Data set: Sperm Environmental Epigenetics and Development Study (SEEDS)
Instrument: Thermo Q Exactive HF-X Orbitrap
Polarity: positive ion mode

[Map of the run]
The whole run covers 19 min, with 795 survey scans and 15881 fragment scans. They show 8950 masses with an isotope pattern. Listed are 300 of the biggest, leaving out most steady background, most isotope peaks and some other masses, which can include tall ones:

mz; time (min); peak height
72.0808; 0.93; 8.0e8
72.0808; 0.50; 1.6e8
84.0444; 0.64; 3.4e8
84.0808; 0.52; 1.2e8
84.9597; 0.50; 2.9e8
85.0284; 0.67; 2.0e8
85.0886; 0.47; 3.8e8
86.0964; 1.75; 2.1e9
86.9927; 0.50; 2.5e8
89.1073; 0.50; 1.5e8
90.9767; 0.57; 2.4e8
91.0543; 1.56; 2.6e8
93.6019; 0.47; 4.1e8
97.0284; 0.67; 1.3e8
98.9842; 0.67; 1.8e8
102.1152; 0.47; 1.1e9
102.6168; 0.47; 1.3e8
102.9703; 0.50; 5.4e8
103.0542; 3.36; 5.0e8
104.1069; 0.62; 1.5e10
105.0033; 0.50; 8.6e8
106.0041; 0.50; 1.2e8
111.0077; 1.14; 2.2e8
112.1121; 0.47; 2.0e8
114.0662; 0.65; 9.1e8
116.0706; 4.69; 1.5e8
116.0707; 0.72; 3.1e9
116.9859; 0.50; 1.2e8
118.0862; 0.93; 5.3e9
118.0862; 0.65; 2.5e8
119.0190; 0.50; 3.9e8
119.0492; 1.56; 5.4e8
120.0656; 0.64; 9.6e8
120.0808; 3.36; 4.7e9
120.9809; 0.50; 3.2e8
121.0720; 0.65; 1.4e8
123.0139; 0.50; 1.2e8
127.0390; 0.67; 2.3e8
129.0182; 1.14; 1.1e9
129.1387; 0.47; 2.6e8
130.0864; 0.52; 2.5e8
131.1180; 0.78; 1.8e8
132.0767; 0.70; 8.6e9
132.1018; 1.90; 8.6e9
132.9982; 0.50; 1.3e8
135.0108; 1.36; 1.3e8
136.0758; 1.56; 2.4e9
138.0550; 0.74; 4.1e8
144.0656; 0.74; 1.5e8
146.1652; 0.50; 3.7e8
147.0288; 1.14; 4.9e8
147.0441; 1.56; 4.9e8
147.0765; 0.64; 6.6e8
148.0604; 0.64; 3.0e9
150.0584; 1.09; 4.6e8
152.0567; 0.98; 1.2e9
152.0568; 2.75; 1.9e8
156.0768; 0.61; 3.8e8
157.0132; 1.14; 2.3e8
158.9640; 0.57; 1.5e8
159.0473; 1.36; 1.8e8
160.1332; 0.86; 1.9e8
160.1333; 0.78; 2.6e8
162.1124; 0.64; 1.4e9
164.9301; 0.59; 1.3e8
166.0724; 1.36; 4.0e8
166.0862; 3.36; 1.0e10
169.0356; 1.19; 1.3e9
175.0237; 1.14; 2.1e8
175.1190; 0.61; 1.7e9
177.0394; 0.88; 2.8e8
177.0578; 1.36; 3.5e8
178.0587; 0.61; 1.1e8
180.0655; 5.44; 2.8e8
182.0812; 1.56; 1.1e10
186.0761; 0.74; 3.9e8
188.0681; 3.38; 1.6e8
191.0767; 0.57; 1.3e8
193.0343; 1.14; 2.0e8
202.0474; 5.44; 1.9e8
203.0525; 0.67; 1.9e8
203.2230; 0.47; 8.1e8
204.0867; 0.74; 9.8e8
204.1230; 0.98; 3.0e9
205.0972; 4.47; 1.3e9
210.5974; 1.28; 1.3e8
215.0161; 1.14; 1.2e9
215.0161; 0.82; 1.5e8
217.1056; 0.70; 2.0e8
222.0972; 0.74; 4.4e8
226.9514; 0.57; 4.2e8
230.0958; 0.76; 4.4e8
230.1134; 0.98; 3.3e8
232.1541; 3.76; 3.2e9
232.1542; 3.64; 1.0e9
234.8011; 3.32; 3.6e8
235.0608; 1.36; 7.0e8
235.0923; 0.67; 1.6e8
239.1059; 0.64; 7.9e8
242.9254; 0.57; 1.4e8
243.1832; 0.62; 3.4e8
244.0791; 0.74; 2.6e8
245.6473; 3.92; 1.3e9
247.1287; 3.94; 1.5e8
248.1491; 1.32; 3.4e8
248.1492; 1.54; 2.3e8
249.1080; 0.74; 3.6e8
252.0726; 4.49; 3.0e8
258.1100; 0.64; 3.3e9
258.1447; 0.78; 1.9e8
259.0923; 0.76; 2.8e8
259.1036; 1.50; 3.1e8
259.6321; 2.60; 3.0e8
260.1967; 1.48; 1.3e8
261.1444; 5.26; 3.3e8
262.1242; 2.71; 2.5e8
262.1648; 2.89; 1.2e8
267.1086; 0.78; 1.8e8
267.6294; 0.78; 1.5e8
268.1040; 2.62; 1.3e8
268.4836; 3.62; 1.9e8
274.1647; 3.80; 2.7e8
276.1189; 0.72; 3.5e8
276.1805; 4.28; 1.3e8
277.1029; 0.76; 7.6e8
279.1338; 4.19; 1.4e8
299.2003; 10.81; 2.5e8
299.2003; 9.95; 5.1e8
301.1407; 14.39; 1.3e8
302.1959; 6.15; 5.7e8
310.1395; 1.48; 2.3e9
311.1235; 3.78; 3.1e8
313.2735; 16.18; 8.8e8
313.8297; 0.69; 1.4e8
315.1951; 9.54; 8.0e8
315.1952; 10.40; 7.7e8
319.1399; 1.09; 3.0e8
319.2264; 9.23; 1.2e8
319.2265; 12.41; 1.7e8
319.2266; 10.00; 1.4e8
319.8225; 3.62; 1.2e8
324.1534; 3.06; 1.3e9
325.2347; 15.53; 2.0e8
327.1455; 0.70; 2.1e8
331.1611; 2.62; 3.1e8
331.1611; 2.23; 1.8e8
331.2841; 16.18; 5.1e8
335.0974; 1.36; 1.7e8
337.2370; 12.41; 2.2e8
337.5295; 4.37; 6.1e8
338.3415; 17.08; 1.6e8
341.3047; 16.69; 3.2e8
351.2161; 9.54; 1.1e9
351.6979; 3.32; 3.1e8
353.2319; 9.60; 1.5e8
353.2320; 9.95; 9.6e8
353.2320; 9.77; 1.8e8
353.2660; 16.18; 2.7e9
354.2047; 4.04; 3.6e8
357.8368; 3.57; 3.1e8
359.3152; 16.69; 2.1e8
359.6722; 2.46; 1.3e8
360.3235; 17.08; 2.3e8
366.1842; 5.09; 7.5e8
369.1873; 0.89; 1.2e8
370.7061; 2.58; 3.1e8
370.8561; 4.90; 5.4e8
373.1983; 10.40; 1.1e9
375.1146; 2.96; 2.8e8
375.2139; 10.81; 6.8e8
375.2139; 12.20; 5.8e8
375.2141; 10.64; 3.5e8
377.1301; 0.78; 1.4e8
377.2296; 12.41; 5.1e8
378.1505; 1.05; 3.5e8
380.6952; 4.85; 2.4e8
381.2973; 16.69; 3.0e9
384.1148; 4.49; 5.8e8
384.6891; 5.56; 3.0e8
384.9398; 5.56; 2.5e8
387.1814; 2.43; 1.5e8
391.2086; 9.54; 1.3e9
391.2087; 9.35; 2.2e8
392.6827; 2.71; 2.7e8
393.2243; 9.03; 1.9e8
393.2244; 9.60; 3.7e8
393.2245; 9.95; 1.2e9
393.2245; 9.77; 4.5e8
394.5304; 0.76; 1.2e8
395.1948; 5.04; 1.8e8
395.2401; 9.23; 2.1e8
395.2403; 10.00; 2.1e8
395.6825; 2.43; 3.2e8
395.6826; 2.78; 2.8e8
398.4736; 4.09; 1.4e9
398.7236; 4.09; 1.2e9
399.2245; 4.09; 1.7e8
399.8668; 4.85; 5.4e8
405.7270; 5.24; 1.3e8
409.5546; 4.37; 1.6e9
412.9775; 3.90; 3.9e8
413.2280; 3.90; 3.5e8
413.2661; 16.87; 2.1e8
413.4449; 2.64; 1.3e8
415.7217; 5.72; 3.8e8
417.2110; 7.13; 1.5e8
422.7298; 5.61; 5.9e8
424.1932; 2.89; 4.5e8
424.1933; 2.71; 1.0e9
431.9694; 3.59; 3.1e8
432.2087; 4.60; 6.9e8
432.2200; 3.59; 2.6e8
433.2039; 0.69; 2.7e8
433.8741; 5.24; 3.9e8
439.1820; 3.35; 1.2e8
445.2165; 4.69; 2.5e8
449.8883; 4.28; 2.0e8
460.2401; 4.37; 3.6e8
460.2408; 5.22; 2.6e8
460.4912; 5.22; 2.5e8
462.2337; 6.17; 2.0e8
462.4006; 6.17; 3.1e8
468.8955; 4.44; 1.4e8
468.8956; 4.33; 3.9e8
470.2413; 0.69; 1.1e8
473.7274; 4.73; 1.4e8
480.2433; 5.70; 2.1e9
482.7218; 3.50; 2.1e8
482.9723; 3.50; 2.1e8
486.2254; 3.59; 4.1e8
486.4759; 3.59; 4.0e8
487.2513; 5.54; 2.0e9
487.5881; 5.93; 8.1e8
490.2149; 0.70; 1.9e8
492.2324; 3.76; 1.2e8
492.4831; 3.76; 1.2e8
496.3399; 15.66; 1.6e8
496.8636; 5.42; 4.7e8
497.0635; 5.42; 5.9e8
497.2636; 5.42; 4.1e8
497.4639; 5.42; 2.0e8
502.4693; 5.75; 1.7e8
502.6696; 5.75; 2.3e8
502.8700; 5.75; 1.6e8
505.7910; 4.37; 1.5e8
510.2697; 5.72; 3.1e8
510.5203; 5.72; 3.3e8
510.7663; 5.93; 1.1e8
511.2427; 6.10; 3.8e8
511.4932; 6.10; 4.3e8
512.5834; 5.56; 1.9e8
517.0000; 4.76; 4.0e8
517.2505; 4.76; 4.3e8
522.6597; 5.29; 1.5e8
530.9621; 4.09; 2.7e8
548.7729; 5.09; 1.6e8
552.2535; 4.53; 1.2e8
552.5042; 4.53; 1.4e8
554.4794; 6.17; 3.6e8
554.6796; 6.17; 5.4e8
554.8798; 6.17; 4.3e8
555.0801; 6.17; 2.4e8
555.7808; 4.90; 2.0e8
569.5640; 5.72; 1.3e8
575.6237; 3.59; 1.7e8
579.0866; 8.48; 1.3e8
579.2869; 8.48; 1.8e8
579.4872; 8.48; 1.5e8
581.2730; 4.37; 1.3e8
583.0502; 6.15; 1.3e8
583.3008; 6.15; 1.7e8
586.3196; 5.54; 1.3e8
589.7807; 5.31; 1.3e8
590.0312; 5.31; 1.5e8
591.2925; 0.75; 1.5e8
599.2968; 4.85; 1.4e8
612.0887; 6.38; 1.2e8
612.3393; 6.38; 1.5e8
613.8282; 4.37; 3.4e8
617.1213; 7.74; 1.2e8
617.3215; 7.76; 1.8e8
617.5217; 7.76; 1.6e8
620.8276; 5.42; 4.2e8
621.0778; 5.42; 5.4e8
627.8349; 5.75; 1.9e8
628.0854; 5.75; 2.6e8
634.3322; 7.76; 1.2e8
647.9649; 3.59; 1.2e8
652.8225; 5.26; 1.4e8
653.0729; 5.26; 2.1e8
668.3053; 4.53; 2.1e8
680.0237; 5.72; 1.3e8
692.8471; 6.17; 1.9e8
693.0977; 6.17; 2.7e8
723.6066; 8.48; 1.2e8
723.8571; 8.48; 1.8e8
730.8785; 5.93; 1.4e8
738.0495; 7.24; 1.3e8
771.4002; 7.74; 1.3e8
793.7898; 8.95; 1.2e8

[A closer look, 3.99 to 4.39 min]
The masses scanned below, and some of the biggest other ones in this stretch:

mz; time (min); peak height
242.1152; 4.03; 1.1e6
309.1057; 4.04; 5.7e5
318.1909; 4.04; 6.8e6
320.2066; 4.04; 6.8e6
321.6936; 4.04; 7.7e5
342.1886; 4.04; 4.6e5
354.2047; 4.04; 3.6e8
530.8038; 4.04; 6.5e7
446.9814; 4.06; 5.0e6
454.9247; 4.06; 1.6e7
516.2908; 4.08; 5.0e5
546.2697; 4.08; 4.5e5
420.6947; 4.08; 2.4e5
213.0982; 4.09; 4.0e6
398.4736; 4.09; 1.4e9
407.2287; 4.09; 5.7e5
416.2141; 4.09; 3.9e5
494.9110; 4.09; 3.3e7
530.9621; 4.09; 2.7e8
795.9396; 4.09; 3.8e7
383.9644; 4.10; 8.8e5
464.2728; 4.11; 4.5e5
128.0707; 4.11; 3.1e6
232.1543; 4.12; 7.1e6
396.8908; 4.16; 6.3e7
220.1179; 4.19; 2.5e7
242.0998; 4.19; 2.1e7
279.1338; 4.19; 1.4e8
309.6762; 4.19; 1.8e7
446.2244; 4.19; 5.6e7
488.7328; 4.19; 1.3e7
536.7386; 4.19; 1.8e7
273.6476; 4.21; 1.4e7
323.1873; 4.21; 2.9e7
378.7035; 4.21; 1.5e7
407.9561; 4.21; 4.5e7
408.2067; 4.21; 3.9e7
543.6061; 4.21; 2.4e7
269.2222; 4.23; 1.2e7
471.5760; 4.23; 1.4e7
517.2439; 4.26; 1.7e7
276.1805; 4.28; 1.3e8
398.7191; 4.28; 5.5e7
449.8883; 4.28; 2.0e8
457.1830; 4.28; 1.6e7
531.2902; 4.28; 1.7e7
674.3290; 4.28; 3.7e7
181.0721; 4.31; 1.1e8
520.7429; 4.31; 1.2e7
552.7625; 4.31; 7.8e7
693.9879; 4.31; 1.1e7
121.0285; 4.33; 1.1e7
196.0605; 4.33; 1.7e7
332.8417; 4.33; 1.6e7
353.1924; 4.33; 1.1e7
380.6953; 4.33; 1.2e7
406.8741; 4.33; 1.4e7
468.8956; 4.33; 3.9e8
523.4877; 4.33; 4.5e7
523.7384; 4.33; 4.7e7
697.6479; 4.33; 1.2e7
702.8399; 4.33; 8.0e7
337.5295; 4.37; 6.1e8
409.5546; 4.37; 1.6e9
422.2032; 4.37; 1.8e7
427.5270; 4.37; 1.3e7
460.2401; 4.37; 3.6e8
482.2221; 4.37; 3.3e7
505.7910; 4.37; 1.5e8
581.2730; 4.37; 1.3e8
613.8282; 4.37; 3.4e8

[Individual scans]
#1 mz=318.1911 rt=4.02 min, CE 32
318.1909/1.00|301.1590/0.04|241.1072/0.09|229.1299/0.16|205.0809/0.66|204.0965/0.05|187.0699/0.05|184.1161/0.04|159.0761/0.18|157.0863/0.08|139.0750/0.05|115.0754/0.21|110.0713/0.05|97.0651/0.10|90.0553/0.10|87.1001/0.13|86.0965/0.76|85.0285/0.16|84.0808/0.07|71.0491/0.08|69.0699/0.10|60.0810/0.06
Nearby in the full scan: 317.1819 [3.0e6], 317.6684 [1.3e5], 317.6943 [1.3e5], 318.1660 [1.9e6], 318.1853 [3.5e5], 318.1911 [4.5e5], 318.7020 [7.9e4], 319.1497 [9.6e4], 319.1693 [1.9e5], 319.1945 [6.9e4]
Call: Tentatively the lipid CAR 8:1;O2 (C15H27NO6, [M+H]+). Confidence 0.57. The spectrum may be mixed.
Peaks:
m/z 60.0810 C3H10N+
m/z 69.0699 C5H9+
m/z 71.0491 C4H7O+
m/z 84.0808 C5H10N+
m/z 85.0285 C4H5O2+
m/z 86.0965 C5H12N+
m/z 90.0553 C3H8NO2+
m/z 97.0651 C6H9O+
m/z 115.0754 C6H11O2+
m/z 139.0750 C8H11O2+
m/z 157.0863 C8H13O3+
m/z 241.1072 C12H17O5+
m/z 318.1909 C15H28NO6+ (precursor)

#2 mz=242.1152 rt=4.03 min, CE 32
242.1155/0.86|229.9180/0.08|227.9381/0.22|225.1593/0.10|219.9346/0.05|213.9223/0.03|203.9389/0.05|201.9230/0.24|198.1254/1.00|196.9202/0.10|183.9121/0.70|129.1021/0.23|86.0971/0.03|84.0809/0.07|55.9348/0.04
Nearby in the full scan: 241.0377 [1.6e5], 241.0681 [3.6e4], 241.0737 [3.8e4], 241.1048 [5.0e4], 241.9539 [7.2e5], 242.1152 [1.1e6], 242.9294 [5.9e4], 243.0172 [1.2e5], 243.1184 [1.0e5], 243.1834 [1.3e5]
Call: Neutral losses: CO2 to 198.1254. Fragments with one fitting formula: 129.1021 C6H13N2O+, 84.0809 C5H10N+.

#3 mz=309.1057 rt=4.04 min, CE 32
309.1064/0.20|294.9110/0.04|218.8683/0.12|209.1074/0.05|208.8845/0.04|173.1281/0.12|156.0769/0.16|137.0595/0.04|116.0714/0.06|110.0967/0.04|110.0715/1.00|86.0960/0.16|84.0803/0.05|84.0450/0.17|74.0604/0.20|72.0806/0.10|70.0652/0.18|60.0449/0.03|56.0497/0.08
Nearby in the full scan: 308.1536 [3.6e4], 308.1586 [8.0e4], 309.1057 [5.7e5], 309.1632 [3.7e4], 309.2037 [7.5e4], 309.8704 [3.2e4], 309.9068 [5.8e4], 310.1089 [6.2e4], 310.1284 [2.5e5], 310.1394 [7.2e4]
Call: Tentative composition C12H18N2NaO6+. Another ion of the same compound would help confirm this.

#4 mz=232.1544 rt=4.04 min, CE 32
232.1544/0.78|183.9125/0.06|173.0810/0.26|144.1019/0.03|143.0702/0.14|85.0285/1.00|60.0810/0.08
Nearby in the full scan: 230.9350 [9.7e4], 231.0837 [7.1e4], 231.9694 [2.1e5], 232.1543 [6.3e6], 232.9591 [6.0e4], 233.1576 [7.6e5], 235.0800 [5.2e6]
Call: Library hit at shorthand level: CAR 4:0 | C11H22NO4 | [M]+. Class: acylcarnitine.
Peaks:
m/z 60.0810 C3H10N+
m/z 85.0285 C4H5O2+
m/z 144.1019 C7H14NO2+
m/z 173.0810 C8H13O4+
m/z 232.1544 C11H22NO4+ (precursor)

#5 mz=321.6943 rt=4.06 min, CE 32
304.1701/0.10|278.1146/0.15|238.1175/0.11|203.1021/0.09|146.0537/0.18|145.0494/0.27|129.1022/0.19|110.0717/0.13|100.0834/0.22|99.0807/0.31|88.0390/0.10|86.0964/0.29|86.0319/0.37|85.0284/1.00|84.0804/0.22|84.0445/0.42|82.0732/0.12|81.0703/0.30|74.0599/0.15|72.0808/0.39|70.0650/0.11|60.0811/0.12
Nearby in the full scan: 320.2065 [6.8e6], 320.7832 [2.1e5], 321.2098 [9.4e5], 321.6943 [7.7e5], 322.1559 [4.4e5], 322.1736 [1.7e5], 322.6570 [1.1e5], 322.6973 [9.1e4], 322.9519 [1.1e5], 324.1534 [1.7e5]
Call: Fragments with one fitting formula: 110.0717 C5H8N3+, 99.0807 C6H11O+, 88.0390 C3H6NO2+, 86.0964 C5H12N+, 85.0284 C4H5O2+, 84.0804 C5H10N+, 84.0445 C4H6NO+, 81.0703 C6H9+, 74.0599 C3H8NO+, 72.0808 C4H10N+, 70.0650 C4H8N+, 60.0811 C3H10N+. The spectrum may be mixed.

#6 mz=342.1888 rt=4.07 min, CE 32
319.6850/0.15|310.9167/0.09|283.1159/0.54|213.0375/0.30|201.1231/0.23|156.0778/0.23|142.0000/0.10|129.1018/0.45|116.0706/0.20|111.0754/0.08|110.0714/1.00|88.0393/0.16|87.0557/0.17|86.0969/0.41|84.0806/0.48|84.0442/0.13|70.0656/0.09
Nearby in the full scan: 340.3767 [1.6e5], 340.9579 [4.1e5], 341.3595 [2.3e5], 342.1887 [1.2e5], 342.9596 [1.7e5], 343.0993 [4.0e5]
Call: Ion formula C15H29NNaO6+; adduct and structure open. Confidence 0.97. Class: Fatty Acyls. Another ion of the same compound would help confirm this.
Peaks:
m/z 70.0656 C4H8N+
m/z 84.0442 C4H6NO+
m/z 84.0806 C5H10N+
m/z 86.0969 C5H12N+
m/z 88.0393 C3H6NO2+
m/z 116.0706 C5H10NO2+
m/z 213.0375 C7H10NaO6+
m/z 283.1159 C12H20NaO6+

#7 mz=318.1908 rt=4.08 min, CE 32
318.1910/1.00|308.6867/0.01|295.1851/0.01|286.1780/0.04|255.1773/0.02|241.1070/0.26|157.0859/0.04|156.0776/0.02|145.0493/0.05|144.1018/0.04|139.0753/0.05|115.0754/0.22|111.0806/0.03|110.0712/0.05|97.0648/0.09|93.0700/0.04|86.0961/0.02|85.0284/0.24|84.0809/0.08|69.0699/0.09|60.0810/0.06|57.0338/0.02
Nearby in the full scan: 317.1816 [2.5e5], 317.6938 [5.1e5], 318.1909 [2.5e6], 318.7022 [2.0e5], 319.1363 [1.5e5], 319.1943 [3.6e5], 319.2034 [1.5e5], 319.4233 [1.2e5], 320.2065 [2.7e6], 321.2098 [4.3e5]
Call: Level 3: CAR 8:1;O2 | C15H27NO6 | [M+H]+.
Peaks:
m/z 57.0338 C3H5O+
m/z 60.0810 C3H10N+
m/z 69.0699 C5H9+
m/z 84.0809 C5H10N+
m/z 85.0284 C4H5O2+
m/z 86.0961 C5H12N+
m/z 93.0700 C7H9+
m/z 97.0648 C6H9O+
m/z 111.0806 C7H11O+
m/z 115.0754 C6H11O2+
m/z 139.0753 C8H11O2+
m/z 144.1018 C7H14NO2+
m/z 145.0493 C6H9O4+
m/z 157.0859 C8H13O3+
m/z 241.1070 C12H17O5+
m/z 318.1910 C15H28NO6+ (precursor)

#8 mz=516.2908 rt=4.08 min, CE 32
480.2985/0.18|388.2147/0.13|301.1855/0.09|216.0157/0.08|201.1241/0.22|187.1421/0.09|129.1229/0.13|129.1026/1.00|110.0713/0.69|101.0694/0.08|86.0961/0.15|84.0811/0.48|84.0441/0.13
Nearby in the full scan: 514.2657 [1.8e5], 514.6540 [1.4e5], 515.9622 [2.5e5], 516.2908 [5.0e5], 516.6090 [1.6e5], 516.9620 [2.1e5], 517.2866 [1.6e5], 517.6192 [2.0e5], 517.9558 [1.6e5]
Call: Fragments with one fitting formula: 129.1026 C6H13N2O+, 110.0713 C5H8N3+, 86.0961 C5H12N+, 84.0811 C5H10N+, 84.0441 C4H6NO+. The spectrum may be mixed.

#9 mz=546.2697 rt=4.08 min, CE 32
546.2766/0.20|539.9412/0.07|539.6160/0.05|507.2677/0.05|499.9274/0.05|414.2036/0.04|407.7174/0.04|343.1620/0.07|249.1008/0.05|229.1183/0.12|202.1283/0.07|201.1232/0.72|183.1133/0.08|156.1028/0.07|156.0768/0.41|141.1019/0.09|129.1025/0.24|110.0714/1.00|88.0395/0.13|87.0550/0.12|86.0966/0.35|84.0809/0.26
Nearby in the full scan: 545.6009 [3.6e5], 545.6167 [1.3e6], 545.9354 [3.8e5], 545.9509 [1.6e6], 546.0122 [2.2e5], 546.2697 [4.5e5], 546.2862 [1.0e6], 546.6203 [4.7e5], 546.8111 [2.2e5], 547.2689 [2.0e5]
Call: Fragments with one fitting formula: 156.0768 C6H10N3O2+, 129.1025 C6H13N2O+, 110.0714 C5H8N3+, 88.0395 C3H6NO2+, 87.0550 C3H7N2O+, 86.0966 C5H12N+, 84.0809 C5H10N+. The spectrum may be mixed.

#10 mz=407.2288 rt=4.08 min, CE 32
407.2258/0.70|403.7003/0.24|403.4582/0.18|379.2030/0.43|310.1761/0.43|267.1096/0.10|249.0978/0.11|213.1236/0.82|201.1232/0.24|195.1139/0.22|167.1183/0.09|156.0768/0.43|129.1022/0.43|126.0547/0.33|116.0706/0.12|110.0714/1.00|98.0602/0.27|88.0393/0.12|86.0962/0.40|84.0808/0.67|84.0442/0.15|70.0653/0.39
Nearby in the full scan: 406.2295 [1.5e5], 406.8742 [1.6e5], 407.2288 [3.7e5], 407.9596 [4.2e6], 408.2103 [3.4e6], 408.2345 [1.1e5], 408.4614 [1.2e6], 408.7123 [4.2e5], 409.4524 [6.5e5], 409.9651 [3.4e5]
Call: Candidate ion formulas, none certain: C20H31N4O5+, score 0.31. Fragments with one fitting formula: 167.1183 C9H15N2O+, 156.0768 C6H10N3O2+, 129.1022 C6H13N2O+, 126.0547 C6H8NO2+, 116.0706 C5H10NO2+, 110.0714 C5H8N3+, 98.0602 C5H8NO+, 88.0393 C3H6NO2+, 86.0962 C5H12N+, 84.0808 C5H10N+, 84.0442 C4H6NO+, 70.0653 C4H8N+. The spectrum may be mixed.

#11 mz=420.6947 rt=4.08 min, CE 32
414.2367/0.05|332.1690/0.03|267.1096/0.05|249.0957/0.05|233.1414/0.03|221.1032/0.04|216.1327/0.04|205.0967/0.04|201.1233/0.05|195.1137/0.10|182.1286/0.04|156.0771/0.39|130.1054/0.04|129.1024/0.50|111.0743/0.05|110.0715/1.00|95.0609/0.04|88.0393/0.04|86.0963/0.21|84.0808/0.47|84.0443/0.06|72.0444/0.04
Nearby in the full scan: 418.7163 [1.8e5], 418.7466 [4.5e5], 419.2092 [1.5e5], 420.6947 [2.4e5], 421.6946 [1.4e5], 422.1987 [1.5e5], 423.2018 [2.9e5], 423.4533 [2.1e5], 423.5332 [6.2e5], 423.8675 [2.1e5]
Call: Fragments with one fitting formula: 156.0771 C6H10N3O2+, 129.1024 C6H13N2O+, 110.0715 C5H8N3+, 86.0963 C5H12N+, 84.0808 C5H10N+, 84.0443 C4H6NO+.

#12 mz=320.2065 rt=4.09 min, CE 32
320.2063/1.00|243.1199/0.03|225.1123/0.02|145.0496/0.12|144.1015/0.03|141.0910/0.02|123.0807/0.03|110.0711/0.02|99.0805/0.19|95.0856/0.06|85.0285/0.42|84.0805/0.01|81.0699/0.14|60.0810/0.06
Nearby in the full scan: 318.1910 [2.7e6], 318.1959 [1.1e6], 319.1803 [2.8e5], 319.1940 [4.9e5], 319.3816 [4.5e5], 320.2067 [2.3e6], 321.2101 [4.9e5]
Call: Fragments are those of a acylcarnitine. Mass fits CAR 8:0;O2, C15H29NO6, as [M+H]+. Only the carbons, unsaturation and extra oxygens of the chain are known.
Peaks:
m/z 60.0810 C3H10N+
m/z 81.0699 C6H9+
m/z 85.0285 C4H5O2+
m/z 95.0856 C7H11+
m/z 99.0805 C6H11O+
m/z 123.0807 C8H11O+
m/z 141.0910 C8H13O2+
m/z 144.1015 C7H14NO2+
m/z 145.0496 C6H9O4+
m/z 225.1123 C12H17O4+
m/z 320.2063 C15H30NO6+ (precursor)

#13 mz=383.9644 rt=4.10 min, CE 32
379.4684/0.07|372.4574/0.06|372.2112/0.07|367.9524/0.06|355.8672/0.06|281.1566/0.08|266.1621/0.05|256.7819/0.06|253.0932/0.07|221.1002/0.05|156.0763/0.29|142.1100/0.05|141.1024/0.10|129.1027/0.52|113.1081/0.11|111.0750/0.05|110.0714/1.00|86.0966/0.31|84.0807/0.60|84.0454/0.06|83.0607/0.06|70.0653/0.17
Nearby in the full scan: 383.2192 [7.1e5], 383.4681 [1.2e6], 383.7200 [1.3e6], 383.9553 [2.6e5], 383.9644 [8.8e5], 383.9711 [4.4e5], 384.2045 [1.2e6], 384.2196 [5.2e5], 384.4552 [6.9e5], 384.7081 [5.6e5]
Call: Fragments with one fitting formula: 156.0763 C6H10N3O2+, 141.1024 C7H13N2O+, 129.1027 C6H13N2O+, 110.0714 C5H8N3+, 86.0966 C5H12N+, 84.0807 C5H10N+, 83.0607 C4H7N2+, 70.0653 C4H8N+. The spectrum may be mixed.

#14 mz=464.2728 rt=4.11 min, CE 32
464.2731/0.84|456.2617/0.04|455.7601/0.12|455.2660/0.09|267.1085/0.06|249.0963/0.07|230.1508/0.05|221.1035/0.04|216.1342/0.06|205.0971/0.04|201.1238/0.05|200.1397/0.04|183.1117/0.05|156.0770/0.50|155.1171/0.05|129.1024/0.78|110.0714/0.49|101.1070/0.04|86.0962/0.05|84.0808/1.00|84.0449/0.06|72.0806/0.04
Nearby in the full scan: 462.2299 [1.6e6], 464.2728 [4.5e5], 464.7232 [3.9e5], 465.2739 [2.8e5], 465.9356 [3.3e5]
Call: Fragments with one fitting formula: 156.0770 C6H10N3O2+, 129.1024 C6H13N2O+, 110.0714 C5H8N3+, 86.0962 C5H12N+, 84.0808 C5H10N+, 84.0449 C4H6NO+.

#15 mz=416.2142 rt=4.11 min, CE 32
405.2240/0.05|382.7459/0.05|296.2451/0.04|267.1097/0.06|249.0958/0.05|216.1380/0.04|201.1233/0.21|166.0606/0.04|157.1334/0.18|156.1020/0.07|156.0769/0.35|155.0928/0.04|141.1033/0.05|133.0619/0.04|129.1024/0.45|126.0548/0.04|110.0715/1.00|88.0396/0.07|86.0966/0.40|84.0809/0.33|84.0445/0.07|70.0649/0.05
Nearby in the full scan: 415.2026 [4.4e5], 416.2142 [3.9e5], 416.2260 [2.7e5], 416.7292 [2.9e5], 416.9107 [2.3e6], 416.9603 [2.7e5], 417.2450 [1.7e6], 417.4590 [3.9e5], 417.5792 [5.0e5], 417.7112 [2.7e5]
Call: Candidate ion formulas, none certain: C17H30N5O7+, score 0.19. Fragments with one fitting formula: 157.1334 C8H17N2O+, 156.1020 C8H14NO2+, 156.0769 C6H10N3O2+, 129.1024 C6H13N2O+, 110.0715 C5H8N3+, 88.0396 C3H6NO2+, 86.0966 C5H12N+, 84.0809 C5H10N+, 84.0445 C4H6NO+. The spectrum may be mixed.

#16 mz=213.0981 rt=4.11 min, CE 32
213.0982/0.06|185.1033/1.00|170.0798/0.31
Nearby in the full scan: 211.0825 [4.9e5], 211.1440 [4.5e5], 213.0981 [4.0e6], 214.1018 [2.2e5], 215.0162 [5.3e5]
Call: [M+H]+ of C8H12N4O3, probably CN(C=O)c1c(N)n(C)c(=O)n(C)c1=O. Confidence 0.71. Class: Diazines.
Peaks:
m/z 170.0798 C6H10N4O2+•
m/z 185.1033 C7H13N4O2+
m/z 213.0982 C8H13N4O3+ (precursor)
Ranked candidates for C8H12N4O3 [M+H]+:
71% CN(C=O)c1c(N)n(C)c(=O)n(C)c1=O
29% other

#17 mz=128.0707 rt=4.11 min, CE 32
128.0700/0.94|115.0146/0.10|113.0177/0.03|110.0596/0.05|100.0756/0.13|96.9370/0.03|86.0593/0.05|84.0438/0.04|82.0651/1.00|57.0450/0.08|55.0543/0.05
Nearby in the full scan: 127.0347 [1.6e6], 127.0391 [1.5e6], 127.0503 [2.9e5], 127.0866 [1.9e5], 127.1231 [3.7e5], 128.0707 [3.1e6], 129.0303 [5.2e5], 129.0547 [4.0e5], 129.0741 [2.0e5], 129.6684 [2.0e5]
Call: Ion formula C6H10NO2+; adduct and structure open. Confidence 0.99. Class: Carboxylic acids and derivatives.
Peaks:
m/z 55.0543 C4H7+
m/z 82.0651 C5H8N+
m/z 86.0593 C4H8NO+
m/z 100.0756 C5H10NO+
m/z 110.0596 C6H8NO+
m/z 128.0700 C6H10NO2+ (precursor)
Ranked candidates:
12% 2,3,4,5-tetrahydropyridine-2-carboxylic acid, O=C(O)C1CCCC=N1 as [M+H]+
6% O=C(O)C1CCC(O)CN1 as [M+H-H2O]+
4% Allysine, NC(CCCC=O)C(=O)O as [M+H-H2O]+
78% other

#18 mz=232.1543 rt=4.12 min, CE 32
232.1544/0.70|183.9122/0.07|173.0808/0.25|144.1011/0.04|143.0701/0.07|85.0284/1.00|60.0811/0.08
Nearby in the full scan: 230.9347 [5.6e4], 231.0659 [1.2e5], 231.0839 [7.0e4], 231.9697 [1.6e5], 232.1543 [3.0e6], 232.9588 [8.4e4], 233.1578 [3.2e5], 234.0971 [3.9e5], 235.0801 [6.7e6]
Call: [M]+ of CAR 4:0, C11H22NO4; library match, given at the level the spectrum supports. Branching and the place of the chain on the backbone are not determined. Belongs to acylcarnitine.
Peaks:
m/z 60.0811 C3H10N+
m/z 85.0284 C4H5O2+
m/z 144.1011 C7H14NO2+
m/z 173.0808 C8H13O4+
m/z 232.1544 C11H22NO4+ (precursor)

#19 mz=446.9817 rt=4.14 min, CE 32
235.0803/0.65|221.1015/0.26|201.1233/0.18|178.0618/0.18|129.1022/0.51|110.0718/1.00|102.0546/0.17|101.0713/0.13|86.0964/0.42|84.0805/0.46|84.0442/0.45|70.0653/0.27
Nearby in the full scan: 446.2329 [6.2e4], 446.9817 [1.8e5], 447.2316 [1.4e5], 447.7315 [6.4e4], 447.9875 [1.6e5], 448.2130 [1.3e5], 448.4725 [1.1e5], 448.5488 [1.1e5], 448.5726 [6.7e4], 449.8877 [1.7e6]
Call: Fragments with one fitting formula: 129.1022 C6H13N2O+, 102.0546 C4H8NO2+, 101.0713 C4H9N2O+, 86.0964 C5H12N+, 84.0805 C5H10N+, 84.0442 C4H6NO+, 70.0653 C4H8N+. The spectrum may be mixed.

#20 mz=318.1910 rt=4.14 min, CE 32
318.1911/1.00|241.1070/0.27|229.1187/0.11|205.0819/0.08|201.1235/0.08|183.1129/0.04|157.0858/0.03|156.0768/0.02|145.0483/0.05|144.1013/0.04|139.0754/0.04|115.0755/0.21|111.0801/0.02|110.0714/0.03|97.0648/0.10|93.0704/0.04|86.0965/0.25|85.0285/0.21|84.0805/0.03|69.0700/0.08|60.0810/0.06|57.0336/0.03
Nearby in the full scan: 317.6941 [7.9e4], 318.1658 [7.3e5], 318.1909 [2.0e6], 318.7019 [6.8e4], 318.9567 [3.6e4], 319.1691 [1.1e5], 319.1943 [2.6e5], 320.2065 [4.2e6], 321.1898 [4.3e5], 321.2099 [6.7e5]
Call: CAR 8:1;O2, C15H27NO6, [M+H]+; acylcarnitine by its class-specific fragments. Only the carbons, unsaturation and extra oxygens of the chain are known.
Peaks:
m/z 57.0336 C3H5O+
m/z 60.0810 C3H10N+
m/z 69.0700 C5H9+
m/z 84.0805 C5H10N+
m/z 85.0285 C4H5O2+
m/z 86.0965 C5H12N+
m/z 93.0704 C7H9+
m/z 97.0648 C6H9O+
m/z 111.0801 C7H11O+
m/z 115.0755 C6H11O2+
m/z 139.0754 C8H11O2+
m/z 144.1013 C7H14NO2+
m/z 157.0858 C8H13O3+
m/z 241.1070 C12H17O5+
m/z 318.1911 C15H28NO6+ (precursor)

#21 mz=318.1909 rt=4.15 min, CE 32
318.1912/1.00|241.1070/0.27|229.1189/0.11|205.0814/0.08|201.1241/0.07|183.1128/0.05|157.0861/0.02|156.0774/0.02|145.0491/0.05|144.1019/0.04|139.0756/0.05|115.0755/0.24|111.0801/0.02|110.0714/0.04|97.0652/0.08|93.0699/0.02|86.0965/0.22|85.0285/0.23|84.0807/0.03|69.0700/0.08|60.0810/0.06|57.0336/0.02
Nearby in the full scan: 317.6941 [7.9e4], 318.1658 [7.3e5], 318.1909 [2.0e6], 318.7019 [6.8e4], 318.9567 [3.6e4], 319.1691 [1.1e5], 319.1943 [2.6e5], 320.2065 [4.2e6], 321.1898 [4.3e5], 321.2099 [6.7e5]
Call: Level 3: CAR 8:1;O2 | C15H27NO6 | [M+H]+.
Peaks:
m/z 57.0336 C3H5O+
m/z 60.0810 C3H10N+
m/z 69.0700 C5H9+
m/z 84.0807 C5H10N+
m/z 85.0285 C4H5O2+
m/z 86.0965 C5H12N+
m/z 93.0699 C7H9+
m/z 97.0652 C6H9O+
m/z 111.0801 C7H11O+
m/z 115.0755 C6H11O2+
m/z 139.0756 C8H11O2+
m/z 144.1019 C7H14NO2+
m/z 145.0491 C6H9O4+
m/z 157.0861 C8H13O3+
m/z 241.1070 C12H17O5+
m/z 318.1912 C15H28NO6+ (precursor)

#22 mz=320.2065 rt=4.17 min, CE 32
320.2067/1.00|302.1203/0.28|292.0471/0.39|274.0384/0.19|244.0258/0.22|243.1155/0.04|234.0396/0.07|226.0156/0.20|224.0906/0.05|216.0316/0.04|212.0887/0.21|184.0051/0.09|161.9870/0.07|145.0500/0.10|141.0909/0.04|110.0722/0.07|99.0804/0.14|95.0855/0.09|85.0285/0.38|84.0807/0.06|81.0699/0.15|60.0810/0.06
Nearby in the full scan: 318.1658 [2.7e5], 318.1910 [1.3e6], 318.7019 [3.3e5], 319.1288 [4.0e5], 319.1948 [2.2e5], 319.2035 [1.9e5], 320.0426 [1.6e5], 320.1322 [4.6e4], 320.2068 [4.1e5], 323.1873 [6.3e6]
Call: Fragments are those of a acylcarnitine. Mass fits CAR 8:0;O2, C15H29NO6, as [M+H]+. Only the carbons, unsaturation and extra oxygens of the chain are known.
Peaks:
m/z 60.0810 C3H10N+
m/z 81.0699 C6H9+
m/z 84.0807 C5H10N+
m/z 85.0285 C4H5O2+
m/z 95.0855 C7H11+
m/z 99.0804 C6H11O+
m/z 141.0909 C8H13O2+
m/z 145.0500 C6H9O4+
m/z 320.2067 C15H30NO6+ (precursor)

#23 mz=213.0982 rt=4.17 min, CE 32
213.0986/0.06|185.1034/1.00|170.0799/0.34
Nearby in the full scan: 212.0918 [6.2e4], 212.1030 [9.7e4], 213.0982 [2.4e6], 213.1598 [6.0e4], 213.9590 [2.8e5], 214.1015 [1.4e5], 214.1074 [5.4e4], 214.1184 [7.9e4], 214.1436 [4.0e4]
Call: Ion formula C8H13N4O3+; adduct and structure open. Confidence 0.99. Class: Diazines.
Peaks:
m/z 170.0799 C6H10N4O2+•
m/z 185.1034 C7H13N4O2+
m/z 213.0986 C8H13N4O3+ (precursor)

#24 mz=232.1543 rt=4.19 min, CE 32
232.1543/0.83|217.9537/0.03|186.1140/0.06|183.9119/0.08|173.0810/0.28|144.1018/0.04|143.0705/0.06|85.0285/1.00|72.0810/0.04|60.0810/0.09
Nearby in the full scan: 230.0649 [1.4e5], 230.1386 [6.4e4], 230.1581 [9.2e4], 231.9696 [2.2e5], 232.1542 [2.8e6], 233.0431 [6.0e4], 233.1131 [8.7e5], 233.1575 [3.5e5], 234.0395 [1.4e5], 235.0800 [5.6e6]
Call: Lipid CAR 4:0 (C11H22NO4, [M]+), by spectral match. (acylcarnitine).
Peaks:
m/z 60.0810 C3H10N+
m/z 85.0285 C4H5O2+
m/z 144.1018 C7H14NO2+
m/z 173.0810 C8H13O4+
m/z 232.1543 C11H22NO4+ (precursor)

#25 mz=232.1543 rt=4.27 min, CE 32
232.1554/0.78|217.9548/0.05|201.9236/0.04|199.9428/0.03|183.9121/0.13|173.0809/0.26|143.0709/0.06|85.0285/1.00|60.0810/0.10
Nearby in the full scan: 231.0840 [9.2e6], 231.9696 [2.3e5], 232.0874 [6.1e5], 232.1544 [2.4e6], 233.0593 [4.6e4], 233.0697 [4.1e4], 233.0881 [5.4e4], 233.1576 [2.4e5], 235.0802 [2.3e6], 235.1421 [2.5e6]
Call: C11H22NO4, seen as [M]+: CAR 4:0. Compound class: acylcarnitine.
Peaks:
m/z 60.0810 C3H10N+
m/z 85.0285 C4H5O2+
m/z 173.0809 C8H13O4+
m/z 232.1554 C11H22NO4+ (precursor)

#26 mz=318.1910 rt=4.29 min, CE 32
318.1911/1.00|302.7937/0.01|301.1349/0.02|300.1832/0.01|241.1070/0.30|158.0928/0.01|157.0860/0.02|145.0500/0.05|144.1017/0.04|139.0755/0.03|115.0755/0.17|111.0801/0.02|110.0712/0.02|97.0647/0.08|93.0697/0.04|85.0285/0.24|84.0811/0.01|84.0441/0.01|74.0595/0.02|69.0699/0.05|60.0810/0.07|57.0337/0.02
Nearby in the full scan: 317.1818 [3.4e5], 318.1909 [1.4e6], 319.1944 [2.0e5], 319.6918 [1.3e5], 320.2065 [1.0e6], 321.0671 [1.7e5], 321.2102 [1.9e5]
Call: Lipid: CAR 8:1;O2 (C15H27NO6, [M+H]+).
Peaks:
m/z 57.0337 C3H5O+
m/z 60.0810 C3H10N+
m/z 69.0699 C5H9+
m/z 74.0595 C3H8NO+
m/z 84.0441 C4H6NO+
m/z 85.0285 C4H5O2+
m/z 93.0697 C7H9+
m/z 97.0647 C6H9O+
m/z 111.0801 C7H11O+
m/z 115.0755 C6H11O2+
m/z 139.0755 C8H11O2+
m/z 144.1017 C7H14NO2+
m/z 145.0500 C6H9O4+
m/z 157.0860 C8H13O3+
m/z 241.1070 C12H17O5+
m/z 318.1911 C15H28NO6+ (precursor)

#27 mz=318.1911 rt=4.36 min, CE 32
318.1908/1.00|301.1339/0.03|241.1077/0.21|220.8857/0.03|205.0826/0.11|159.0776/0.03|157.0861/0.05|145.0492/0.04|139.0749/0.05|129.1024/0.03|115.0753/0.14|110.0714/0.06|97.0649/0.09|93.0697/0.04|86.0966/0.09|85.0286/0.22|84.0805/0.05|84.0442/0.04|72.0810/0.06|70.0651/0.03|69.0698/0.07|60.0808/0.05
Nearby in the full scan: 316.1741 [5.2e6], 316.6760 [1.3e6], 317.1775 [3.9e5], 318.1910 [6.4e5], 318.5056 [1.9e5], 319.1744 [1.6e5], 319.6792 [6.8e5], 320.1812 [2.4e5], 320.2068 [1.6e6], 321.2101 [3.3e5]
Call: CAR 8:1;O2, C15H27NO6, [M+H]+; acylcarnitine by its class-specific fragments. Only the carbons, unsaturation and extra oxygens of the chain are known.
Peaks:
m/z 60.0808 C3H10N+
m/z 69.0698 C5H9+
m/z 70.0651 C4H8N+
m/z 72.0810 C4H10N+
m/z 84.0442 C4H6NO+
m/z 84.0805 C5H10N+
m/z 85.0286 C4H5O2+
m/z 86.0966 C5H12N+
m/z 93.0697 C7H9+
m/z 97.0649 C6H9O+
m/z 115.0753 C6H11O2+
m/z 139.0749 C8H11O2+
m/z 145.0492 C6H9O4+
m/z 157.0861 C8H13O3+
m/z 241.1077 C12H17O5+
m/z 318.1908 C15H28NO6+ (precursor)

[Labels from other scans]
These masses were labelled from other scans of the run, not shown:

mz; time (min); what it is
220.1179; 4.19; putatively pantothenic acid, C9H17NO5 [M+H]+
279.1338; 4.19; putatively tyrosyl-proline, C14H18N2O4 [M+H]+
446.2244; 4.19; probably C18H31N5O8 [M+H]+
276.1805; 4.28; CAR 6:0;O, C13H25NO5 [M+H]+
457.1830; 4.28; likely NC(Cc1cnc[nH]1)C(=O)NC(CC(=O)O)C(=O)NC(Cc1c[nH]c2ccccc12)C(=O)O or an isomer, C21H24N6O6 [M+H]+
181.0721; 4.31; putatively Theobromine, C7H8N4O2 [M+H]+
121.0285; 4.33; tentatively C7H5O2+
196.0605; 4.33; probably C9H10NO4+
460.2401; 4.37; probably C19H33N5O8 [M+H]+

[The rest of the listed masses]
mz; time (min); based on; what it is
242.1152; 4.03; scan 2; unknown
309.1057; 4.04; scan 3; tentatively C12H18N2NaO6+
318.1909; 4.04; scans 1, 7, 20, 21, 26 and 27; CAR 8:1;O2, C15H27NO6 [M+H]+
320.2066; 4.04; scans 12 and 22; CAR 8:0;O2, C15H29NO6 [M+H]+
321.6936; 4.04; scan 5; unknown
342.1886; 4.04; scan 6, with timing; probably [M+Na]+ of the molecule that gives 320.2066 (CAR 8:0;O2)
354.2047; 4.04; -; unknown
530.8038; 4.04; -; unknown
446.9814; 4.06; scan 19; unknown
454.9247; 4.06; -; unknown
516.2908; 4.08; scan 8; unknown
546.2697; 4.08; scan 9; unknown
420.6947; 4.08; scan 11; unknown
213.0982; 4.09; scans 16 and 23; likely CN(C=O)c1c(N)n(C)c(=O)n(C)c1=O, C8H12N4O3 [M+H]+
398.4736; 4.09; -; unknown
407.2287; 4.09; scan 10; unknown
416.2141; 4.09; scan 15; unknown
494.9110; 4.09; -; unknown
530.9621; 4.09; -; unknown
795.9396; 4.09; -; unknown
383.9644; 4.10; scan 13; unknown
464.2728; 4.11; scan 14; unknown
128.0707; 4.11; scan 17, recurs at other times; C6H10NO2+ (perhaps background, or a peak's tail)
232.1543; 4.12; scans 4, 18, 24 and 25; putatively CAR 4:0, C11H22NO4 [M]+
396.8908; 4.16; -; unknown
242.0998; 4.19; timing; probably [M+Na]+ of the molecule that gives 220.1179 (putatively pantothenic acid)
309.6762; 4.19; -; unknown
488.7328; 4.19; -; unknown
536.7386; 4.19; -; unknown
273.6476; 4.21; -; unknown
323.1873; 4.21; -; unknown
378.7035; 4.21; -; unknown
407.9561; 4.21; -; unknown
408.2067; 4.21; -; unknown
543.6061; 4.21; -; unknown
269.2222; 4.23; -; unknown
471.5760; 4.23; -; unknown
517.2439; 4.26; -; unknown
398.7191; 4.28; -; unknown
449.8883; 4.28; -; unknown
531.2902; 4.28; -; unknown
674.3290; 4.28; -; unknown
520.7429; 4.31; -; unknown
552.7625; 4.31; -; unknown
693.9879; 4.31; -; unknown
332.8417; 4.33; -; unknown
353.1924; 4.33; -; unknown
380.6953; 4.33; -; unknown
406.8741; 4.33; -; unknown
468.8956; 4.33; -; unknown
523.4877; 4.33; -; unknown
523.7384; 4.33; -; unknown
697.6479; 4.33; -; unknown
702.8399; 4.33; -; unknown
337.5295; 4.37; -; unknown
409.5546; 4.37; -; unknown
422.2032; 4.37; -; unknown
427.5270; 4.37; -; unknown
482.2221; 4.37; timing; probably [M+Na]+ of the molecule that gives 460.2401 (C19H33N5O8)
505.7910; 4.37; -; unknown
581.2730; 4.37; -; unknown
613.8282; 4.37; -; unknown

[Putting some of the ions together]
- At 4.04 min, 2 masses probably come from one molecule, CAR 8:0;O2 (C15H29NO6): 320.2066 [M+H]+ and 342.1886 [M+Na]+.
- At 4.19 min, 2 masses probably come from one molecule, putatively pantothenic acid (C9H17NO5): 220.1179 [M+H]+ and 242.0998 [M+Na]+.
- At 4.37 min, 2 masses probably come from one molecule, C19H33N5O8: 460.2401 [M+H]+ and 482.2221 [M+Na]+.